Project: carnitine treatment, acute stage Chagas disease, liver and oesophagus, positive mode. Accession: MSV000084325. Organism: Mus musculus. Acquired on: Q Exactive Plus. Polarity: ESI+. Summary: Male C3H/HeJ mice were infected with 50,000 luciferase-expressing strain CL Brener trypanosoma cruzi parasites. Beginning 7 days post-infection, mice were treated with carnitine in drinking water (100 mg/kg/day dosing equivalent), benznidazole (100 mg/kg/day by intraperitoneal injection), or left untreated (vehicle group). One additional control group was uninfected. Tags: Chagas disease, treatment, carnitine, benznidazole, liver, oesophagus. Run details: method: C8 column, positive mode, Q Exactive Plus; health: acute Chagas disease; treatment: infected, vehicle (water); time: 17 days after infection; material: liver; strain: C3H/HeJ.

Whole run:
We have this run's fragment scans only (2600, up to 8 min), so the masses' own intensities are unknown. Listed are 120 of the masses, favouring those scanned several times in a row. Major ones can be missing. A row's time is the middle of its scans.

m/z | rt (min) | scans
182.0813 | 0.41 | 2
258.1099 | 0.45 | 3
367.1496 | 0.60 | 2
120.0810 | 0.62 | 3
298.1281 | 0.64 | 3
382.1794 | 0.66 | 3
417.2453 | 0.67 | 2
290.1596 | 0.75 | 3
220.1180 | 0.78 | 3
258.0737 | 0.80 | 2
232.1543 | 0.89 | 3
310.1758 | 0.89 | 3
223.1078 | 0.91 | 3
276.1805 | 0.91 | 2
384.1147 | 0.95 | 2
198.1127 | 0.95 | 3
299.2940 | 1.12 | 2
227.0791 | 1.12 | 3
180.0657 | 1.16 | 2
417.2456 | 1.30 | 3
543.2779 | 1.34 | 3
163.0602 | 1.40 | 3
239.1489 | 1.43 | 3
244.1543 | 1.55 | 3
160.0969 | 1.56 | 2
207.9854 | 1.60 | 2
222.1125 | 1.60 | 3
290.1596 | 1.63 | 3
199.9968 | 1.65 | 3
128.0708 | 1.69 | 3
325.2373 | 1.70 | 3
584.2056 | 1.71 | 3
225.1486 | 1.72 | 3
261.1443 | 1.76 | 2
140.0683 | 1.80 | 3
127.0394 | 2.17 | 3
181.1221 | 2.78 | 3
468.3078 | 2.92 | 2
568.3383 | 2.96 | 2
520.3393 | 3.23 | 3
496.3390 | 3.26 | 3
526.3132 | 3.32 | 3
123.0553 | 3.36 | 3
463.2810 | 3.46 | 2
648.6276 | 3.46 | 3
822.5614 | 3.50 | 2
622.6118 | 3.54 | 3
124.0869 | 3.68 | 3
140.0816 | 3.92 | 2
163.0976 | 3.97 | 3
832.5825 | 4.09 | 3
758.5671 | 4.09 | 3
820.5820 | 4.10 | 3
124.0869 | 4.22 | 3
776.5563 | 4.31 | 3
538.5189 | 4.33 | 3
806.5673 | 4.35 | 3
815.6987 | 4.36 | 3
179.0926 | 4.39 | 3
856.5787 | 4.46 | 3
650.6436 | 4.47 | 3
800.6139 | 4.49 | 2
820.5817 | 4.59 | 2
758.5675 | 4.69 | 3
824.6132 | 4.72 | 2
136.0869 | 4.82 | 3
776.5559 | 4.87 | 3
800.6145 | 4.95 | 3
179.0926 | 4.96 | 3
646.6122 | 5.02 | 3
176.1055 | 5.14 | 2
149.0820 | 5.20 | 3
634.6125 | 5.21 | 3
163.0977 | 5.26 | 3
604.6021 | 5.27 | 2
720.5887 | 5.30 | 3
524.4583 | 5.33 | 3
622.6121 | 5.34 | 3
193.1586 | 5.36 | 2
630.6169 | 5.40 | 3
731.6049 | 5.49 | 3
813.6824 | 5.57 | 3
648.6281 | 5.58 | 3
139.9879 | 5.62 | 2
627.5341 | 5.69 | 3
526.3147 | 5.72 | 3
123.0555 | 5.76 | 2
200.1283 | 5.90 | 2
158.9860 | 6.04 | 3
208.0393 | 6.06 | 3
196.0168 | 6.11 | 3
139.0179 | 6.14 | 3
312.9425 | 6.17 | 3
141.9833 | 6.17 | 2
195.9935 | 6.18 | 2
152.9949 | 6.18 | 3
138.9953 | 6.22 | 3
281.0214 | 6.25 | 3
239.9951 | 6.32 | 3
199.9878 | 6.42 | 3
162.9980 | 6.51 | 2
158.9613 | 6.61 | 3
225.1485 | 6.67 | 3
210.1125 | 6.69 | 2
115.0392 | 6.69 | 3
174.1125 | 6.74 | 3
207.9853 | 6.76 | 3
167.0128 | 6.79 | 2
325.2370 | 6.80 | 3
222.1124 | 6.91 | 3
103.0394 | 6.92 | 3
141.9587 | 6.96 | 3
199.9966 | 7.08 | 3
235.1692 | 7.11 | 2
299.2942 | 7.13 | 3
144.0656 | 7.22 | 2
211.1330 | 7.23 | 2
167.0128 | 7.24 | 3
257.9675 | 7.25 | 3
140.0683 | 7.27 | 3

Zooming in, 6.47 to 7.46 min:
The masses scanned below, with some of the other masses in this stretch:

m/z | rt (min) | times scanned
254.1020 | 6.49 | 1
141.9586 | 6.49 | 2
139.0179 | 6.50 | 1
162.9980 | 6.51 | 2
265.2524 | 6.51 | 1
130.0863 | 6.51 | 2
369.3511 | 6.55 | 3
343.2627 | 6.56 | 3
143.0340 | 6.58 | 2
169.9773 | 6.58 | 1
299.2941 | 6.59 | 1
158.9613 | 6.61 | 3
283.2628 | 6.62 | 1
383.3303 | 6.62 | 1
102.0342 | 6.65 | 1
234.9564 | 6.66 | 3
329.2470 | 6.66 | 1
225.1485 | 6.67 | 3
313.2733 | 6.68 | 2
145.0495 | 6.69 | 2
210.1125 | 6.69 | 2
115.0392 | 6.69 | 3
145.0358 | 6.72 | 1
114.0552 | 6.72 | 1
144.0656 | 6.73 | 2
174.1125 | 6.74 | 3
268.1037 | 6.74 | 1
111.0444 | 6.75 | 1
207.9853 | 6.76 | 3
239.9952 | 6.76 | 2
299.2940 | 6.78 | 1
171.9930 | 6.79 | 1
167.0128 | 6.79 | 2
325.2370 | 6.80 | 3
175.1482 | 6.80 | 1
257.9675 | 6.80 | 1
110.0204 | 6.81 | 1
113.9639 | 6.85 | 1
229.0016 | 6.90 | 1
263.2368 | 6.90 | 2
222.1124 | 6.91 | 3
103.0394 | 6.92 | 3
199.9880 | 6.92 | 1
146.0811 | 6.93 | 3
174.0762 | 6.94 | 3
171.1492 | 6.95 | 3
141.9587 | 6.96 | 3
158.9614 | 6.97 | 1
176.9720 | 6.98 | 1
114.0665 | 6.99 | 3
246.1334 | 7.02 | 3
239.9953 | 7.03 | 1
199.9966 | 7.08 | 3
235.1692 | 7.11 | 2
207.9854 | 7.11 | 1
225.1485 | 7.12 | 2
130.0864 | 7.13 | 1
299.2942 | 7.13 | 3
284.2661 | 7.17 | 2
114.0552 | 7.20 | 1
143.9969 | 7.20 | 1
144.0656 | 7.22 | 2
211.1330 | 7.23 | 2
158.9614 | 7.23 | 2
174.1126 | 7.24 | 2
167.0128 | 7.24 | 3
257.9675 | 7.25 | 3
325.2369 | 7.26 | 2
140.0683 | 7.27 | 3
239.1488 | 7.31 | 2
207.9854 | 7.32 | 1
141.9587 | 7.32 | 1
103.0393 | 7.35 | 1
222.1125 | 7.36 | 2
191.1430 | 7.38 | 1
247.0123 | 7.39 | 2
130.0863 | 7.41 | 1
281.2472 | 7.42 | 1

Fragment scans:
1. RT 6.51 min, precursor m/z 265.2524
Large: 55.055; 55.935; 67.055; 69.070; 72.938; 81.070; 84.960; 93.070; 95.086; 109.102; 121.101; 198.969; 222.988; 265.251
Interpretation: The ion is C18H33O+.
Fragment ions:
55.055 C4H7+
67.055 C5H7+ (C13H26O lost)
69.070 C5H9+ (C13H24O lost)
81.070 C6H9+ (C12H24O lost)
93.070 C7H9+ (C11H24O lost)
95.086 C7H11+ (C11H22O lost)
109.102 C8H13+ (C10H20O lost)
121.101 C9H13+ (C9H20O lost)
265.251 precursor

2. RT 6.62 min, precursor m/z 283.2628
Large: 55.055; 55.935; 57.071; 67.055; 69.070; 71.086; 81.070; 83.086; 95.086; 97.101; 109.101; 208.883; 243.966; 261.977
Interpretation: The ion is C18H35O2+.
Fragment ions:
55.055 C4H7+
57.071 C4H9+
67.055 C5H7+
69.070 C5H9+
71.086 C5H11+
81.070 C6H9+
83.086 C6H11+
95.086 C7H11+ (C11H24O2 lost)
97.101 C7H13+ (C11H22O2 lost)
109.101 C8H13+ (C10H22O2 lost)

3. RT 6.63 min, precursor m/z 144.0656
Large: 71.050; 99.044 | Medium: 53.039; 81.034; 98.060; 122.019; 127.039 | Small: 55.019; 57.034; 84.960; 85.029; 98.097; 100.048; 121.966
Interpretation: The ion is C6H10NO3+.
Structure candidates for C6H6O3 [M+NH4]+, most likely first:
0.08 3-hydroxy-5-methylfuran-2-carbaldehyde, Cc1cc(O)c(C=O)o1
0.07 2-methyl-5-methylenefuran-3,4-dione, C=C1OC(C)C(=O)C1=O
0.85 none of these
Fragment ions:
53.039 C4H5+ (C2H5NO3 lost)
71.050 C4H7O+ (C2H3NO2 lost)
81.034 C5H5O+ (CH5NO2 lost)
85.029 C4H5O2+ (C2H5NO lost)
99.044 C5H7O2+ (CH3NO lost)
127.039 C6H7O3+ (NH3 lost)

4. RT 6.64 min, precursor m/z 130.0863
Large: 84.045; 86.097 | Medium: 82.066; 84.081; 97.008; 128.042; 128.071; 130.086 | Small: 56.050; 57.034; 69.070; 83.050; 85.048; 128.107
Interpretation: The ion is C6H12NO2+.
Fragment ions:
56.050 C3H6N+ (C3H6O2 lost)
69.070 C5H9+ (CH3NO2 lost)
82.066 C5H8N+ (CH4O2 lost)
84.045 C4H6NO+ (C2H6O lost)
84.081 C5H10N+ (CH2O2 lost)
86.097 C5H12N+ (CO2 lost)
130.086 precursor

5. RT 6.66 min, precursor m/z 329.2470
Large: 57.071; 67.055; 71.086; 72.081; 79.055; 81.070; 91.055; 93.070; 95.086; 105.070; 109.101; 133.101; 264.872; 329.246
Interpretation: The ion is C22H33O2+.
Fragment ions:
57.071 C4H9+
67.055 C5H7+
71.086 C5H11+
79.055 C6H7+
81.070 C6H9+
91.055 C7H7+
93.070 C7H9+
95.086 C7H11+
105.070 C8H9+
109.101 C8H13+
133.101 C10H13+ (C12H20O2 lost)
329.246 precursor

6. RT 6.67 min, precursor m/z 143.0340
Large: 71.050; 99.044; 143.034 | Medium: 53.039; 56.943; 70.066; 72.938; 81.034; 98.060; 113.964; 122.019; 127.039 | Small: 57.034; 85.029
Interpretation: The ion is C6H7O4+.
Fragment ions:
53.039 C4H5+ (C2H2O4 lost)
57.034 C3H5O+ (C3H2O3 lost)
71.050 C4H7O+ (C2O3 lost)
81.034 C5H5O+ (CH2O3 lost)
85.029 C4H5O2+ (C2H2O2 lost)
99.044 C5H7O2+ (CO2 lost)
143.034 precursor

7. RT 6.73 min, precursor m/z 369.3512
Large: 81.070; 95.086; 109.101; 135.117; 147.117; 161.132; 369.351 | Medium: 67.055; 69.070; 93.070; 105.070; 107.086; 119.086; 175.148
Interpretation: The ion is C27H45+.
Fragment ions:
67.055 C5H7+
69.070 C5H9+
81.070 C6H9+
93.070 C7H9+
95.086 C7H11+
105.070 C8H9+
107.086 C8H11+
109.101 C8H13+
119.086 C9H11+
135.117 C10H15+
147.117 C11H15+
161.132 C12H17+
175.148 C13H19+ (C14H26 lost)
369.351 precursor

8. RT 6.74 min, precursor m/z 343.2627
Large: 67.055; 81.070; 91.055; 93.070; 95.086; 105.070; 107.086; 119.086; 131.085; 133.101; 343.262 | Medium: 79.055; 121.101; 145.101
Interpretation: The ion is C23H35O2+. Class: Fatty Acyls.
Fragment ions:
67.055 C5H7+
79.055 C6H7+
81.070 C6H9+
91.055 C7H7+
93.070 C7H9+
95.086 C7H11+
105.070 C8H9+
107.086 C8H11+
119.086 C9H11+
121.101 C9H13+
131.085 C10H11+
133.101 C10H13+
145.101 C11H13+ (C12H22O2 lost)
343.262 precursor

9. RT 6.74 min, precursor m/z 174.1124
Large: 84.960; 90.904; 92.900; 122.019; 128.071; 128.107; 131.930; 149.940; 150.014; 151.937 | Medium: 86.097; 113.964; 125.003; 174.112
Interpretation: Tentative composition C8H16NO3+. This spectrum alone may not be enough to confirm it. Some main peaks are unassigned, so the spectrum may be mixed.

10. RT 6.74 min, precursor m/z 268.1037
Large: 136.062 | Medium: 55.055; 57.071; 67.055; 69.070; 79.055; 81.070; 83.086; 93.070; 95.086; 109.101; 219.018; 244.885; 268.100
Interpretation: Tentative composition C10H14N5O4+.
Structure candidates for C10H13N5O4 [M+H]+, most likely first:
0.11 Adenosine, Nc1ncnc2c1ncn2C1OC(CO)C(O)C1O
0.07 2-(hydroxymethyl)-5-(2-imino-1H-purin-9-yl)oxolane-3,4-diol, N=c1nc2c(c[nH]1)ncn2C1OC(CO)C(O)C1O
0.82 none of these
Fragment ions:
55.055 C4H7+
57.071 C4H9+
67.055 C5H7+
69.070 C5H9+ (C5H5N5O4 lost)
79.055 C6H7+ (C4H7N5O4 lost)
81.070 C6H9+ (C4H5N5O4 lost)
83.086 C6H11+ (C4H3N5O4 lost)
93.070 C7H9+ (C3H5N5O4 lost)
95.086 C7H11+ (C3H3N5O4 lost)
136.062 C5H6N5+ (C5H8O4 lost)

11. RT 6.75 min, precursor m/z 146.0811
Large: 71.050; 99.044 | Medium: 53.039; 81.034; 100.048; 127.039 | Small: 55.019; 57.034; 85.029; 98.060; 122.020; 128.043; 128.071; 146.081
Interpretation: The ion is C6H12NO3+.
Fragment ions:
53.039 C4H5+ (C2H7NO3 lost)
71.050 C4H7O+ (C2H5NO2 lost)
81.034 C5H5O+
85.029 C4H5O2+ (C2H7NO lost)
99.044 C5H7O2+ (CH5NO lost)
146.081 precursor

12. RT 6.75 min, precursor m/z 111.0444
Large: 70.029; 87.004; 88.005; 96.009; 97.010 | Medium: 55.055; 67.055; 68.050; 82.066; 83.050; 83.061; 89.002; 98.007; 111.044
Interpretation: Tentative composition C6H7O2+. This spectrum alone may not be enough to confirm it.

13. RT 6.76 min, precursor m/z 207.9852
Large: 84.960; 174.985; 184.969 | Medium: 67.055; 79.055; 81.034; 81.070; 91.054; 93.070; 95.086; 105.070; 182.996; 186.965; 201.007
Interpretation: Likely inorganic or metal-containing ion. A better scan would help confirm this.

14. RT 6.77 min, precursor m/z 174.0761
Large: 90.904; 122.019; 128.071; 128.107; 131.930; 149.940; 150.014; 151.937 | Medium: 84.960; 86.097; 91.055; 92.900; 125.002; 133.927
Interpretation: Tentative composition C7H12NO4+. This spectrum alone may not be enough to confirm it. Some main peaks are unassigned, so the spectrum may be mixed.

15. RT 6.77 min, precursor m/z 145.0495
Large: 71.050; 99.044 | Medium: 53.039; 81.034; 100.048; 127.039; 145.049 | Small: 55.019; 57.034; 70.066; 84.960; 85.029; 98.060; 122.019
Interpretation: The ion is C6H9O4+.
Fragment ions:
53.039 C4H5+ (C2H4O4 lost)
55.019 C3H3O+ (C3H6O3 lost)
57.034 C3H5O+ (C3H4O3 lost)
71.050 C4H7O+ (C2H2O3 lost)
81.034 C5H5O+ (CH2O2 + H2O lost)
85.029 C4H5O2+ (C2H4O2 lost)
99.044 C5H7O2+ (CH2O2 lost)
127.039 C6H7O3+ (H2O lost)
145.049 precursor

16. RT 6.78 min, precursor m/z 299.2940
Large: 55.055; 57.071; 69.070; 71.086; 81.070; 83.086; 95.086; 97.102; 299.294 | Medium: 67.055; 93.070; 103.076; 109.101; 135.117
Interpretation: Likely formula C19H38O2 ([M+H]+, ion C19H39O2+). Class: Fatty Acyls.
Fragment ions:
55.055 C4H7+
57.071 C4H9+
67.055 C5H7+
69.070 C5H9+
71.086 C5H11+
81.070 C6H9+
83.086 C6H11+
93.070 C7H9+
95.086 C7H11+
97.102 C7H13+
103.076 C5H11O2+ (C14H28 lost)
109.101 C8H13+
135.117 C10H15+
299.294 precursor

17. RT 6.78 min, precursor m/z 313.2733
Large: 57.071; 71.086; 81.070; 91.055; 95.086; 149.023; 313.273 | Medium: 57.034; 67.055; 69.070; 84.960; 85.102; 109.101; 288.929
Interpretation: The ion is C19H37O3+.
Fragment ions:
57.034 C3H5O+
57.071 C4H9+
67.055 C5H7+
69.070 C5H9+
71.086 C5H11+
81.070 C6H9+
85.102 C6H13+
91.055 C7H7+
95.086 C7H11+
109.101 C8H13+
313.273 precursor

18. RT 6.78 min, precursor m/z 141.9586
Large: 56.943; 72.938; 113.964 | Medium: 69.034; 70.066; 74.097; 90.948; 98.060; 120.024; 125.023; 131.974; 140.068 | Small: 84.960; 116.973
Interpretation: Probably not a sample metabolite as such: iron adduct ion, FeC3H4NO2+.

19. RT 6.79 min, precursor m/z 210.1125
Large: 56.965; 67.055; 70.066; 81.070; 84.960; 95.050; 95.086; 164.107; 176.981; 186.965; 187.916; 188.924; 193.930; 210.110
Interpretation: Neutral losses: CH2O2 to 164.107, C5H7NO3 to 81.070. Fragments with one fitting formula: 95.086 C7H11+, 95.050 C6H7O+, 81.070 C6H9+, 70.066 C4H8N+, 67.055 C5H7+. Commonly read as 70.066 (proline immonium), though other structures fit. No formula scored well. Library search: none.

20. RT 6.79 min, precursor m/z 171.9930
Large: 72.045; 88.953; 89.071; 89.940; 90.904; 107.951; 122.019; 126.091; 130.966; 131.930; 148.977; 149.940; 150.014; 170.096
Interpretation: Probably not a sample metabolite as such: iron adduct ion, FeC4H8N2O2+.

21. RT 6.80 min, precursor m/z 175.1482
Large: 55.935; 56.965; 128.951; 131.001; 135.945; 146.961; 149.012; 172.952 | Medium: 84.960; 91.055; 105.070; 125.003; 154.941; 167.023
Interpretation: Tentative composition C13H19+. This spectrum alone may not be enough to confirm it. Some main peaks are unassigned, so the spectrum may be mixed.

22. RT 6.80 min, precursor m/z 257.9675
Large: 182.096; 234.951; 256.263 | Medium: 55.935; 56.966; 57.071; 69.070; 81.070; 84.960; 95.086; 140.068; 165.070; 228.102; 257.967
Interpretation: Likely inorganic or metal-containing ion. A better scan would help confirm this.

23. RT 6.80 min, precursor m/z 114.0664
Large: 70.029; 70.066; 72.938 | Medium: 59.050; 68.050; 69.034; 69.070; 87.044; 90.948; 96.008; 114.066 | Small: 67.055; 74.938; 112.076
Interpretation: Tentative composition C4H8N3O+.

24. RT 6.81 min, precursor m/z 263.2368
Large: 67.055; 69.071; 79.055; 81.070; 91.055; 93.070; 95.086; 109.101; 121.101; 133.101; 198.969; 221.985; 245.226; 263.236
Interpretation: The ion is C18H31O+. Class: Fatty Acyls.
Fragment ions:
67.055 C5H7+ (C13H24O lost)
69.071 C5H9+ (C13H22O lost)
79.055 C6H7+ (C12H24O lost)
81.070 C6H9+ (C12H22O lost)
91.055 C7H7+ (C11H24O lost)
93.070 C7H9+ (C11H22O lost)
95.086 C7H11+ (C11H20O lost)
109.101 C8H13+ (C10H18O lost)
121.101 C9H13+ (C9H18O lost)
133.101 C10H13+ (C8H18O lost)
245.226 C18H29+ (H2O lost)
263.236 precursor

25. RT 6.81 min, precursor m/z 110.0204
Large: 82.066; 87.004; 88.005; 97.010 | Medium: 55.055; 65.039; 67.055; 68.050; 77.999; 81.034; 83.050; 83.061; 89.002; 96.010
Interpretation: Likely inorganic or metal-containing ion. A better scan would help confirm this.

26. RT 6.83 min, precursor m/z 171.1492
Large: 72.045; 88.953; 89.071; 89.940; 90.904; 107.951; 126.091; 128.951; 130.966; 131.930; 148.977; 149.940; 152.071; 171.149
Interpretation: Tentative composition C9H19N2O+. Some main peaks are unassigned, so the spectrum may be mixed.

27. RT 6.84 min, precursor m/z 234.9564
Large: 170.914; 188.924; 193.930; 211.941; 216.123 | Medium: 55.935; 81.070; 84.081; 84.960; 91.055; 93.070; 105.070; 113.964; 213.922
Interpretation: Likely inorganic or metal-containing ion.

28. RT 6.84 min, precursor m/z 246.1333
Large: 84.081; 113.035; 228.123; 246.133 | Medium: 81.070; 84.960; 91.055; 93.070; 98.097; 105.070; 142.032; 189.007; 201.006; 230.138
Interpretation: Tentative composition C11H20NO5+. Another ion of the same compound would help confirm this.
Fragment ions:
81.070 C6H9+ (C5H11NO5 lost)
84.081 C5H10N+ (C6H10O5 lost)
91.055 C7H7+
93.070 C7H9+ (C4H11NO5 lost)
98.097 C6H12N+ (C5H8O5 lost)
105.070 C8H9+
228.123 C11H18NO4+ (H2O lost)
246.133 precursor

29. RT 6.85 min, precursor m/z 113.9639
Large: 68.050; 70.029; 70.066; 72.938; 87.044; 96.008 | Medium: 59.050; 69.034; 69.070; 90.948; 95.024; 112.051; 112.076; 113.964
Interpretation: Probably not a sample metabolite as such: iron adduct ion, FeC2H4NO+. A better scan would help confirm this.

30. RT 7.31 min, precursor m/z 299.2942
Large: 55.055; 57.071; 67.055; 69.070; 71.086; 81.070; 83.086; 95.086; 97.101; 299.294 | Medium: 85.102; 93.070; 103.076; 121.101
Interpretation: Likely formula C19H38O2 ([M+H]+, ion C19H39O2+).
Fragment ions:
55.055 C4H7+
57.071 C4H9+
67.055 C5H7+
69.070 C5H9+
71.086 C5H11+
81.070 C6H9+
83.086 C6H11+
85.102 C6H13+
93.070 C7H9+
95.086 C7H11+
97.101 C7H13+
103.076 C5H11O2+ (C14H28 lost)
121.101 C9H13+
299.294 precursor

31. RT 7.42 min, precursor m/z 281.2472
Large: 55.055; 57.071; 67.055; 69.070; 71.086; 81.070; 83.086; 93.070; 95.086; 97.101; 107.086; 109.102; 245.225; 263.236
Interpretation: Tentative: FA 18:2 (C18H32O2, [M+H]+). Belongs to fatty acid.
Fragment ions:
55.055 C4H7+
57.071 C4H9+
67.055 C5H7+
69.070 C5H9+
71.086 C5H11+
81.070 C6H9+
83.086 C6H11+ (C12H22O2 lost)
93.070 C7H9+ (C11H24O2 lost)
95.086 C7H11+ (C11H22O2 lost)
97.101 C7H13+ (C11H20O2 lost)
107.086 C8H11+ (C10H22O2 lost)
109.102 C8H13+ (C10H20O2 lost)

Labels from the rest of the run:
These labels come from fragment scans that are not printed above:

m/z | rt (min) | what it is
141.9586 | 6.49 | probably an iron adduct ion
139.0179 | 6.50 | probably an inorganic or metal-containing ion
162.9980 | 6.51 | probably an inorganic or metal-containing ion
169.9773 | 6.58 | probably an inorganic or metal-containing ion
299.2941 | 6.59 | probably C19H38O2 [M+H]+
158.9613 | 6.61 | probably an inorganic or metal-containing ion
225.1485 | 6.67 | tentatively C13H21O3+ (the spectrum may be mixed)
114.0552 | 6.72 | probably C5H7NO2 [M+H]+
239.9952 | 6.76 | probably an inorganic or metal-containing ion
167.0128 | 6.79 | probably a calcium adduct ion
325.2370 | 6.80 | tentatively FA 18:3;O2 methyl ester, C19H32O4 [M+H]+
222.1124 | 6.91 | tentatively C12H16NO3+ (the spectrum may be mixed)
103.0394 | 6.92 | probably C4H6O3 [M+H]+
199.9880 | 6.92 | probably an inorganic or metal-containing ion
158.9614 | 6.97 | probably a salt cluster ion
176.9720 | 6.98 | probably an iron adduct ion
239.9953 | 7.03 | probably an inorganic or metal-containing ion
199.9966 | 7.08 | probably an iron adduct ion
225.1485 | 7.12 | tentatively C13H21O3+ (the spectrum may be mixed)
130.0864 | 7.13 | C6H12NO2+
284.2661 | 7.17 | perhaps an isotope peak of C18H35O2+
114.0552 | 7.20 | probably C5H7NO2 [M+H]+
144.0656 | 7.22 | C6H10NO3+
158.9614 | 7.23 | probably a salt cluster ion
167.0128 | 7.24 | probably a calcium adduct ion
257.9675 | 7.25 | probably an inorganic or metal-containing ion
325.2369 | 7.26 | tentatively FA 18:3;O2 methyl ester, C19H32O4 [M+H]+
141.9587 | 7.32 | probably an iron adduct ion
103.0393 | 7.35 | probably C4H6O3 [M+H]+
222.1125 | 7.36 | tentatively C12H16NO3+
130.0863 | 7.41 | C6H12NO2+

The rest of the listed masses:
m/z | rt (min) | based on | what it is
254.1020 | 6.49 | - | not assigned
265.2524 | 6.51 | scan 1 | C18H33O+
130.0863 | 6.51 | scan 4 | C6H12NO2+
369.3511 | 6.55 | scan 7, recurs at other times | C27H45+ (perhaps background, or a peak's tail)
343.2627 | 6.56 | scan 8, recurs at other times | C23H35O2+ (perhaps background, or a peak's tail)
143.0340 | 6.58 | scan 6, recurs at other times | C6H7O4+ (perhaps background, or a peak's tail)
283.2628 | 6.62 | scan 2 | C18H35O2+
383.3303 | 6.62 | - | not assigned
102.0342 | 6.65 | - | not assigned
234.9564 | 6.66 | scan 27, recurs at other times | probably an inorganic or metal-containing ion (perhaps background, or a peak's tail)
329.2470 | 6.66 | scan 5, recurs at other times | C22H33O2+ (perhaps background, or a peak's tail)
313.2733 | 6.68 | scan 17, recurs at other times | C19H37O3+ (perhaps background, or a peak's tail)
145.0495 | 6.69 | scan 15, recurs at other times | C6H9O4+ (perhaps background, or a peak's tail)
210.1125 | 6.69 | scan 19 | not assigned
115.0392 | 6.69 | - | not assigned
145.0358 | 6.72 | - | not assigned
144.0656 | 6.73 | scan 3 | C6H10NO3+
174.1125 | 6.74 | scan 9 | tentatively C8H16NO3+ (the spectrum may be mixed)
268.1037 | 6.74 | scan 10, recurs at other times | tentatively C10H14N5O4+ (perhaps background, or a peak's tail)
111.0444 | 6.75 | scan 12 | tentatively C6H7O2+
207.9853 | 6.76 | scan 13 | probably an inorganic or metal-containing ion
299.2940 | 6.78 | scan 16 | probably C19H38O2 [M+H]+
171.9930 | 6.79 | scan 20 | probably an iron adduct ion
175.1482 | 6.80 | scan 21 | tentatively C13H19+ (the spectrum may be mixed)
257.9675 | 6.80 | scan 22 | probably an inorganic or metal-containing ion
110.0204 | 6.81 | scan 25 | probably an inorganic or metal-containing ion
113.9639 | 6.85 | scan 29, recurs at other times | probably an iron adduct ion (perhaps background, or a peak's tail)
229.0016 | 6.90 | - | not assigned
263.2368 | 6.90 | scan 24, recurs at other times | C18H31O+ (perhaps background, or a peak's tail)
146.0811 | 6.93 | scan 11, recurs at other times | C6H12NO3+ (perhaps background, or a peak's tail)
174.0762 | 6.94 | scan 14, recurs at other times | tentatively C7H12NO4+ (the spectrum may be mixed) (perhaps background, or a peak's tail)
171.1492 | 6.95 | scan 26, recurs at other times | tentatively C9H19N2O+ (the spectrum may be mixed) (perhaps background, or a peak's tail)
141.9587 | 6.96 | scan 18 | probably an iron adduct ion
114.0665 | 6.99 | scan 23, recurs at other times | tentatively C4H8N3O+ (perhaps background, or a peak's tail)
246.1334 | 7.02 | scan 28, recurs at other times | tentatively C11H20NO5+ (perhaps background, or a peak's tail)
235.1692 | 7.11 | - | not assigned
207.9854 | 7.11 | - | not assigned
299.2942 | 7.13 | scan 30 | probably C19H38O2 [M+H]+
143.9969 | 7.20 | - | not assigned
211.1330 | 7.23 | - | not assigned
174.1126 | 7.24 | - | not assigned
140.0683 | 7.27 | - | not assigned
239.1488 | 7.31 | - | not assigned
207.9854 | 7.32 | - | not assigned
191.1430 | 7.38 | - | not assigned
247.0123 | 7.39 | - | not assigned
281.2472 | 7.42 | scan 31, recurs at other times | tentatively FA 18:2 or an isomer, C18H32O2 [M+H]+ (perhaps background, or a peak's tail)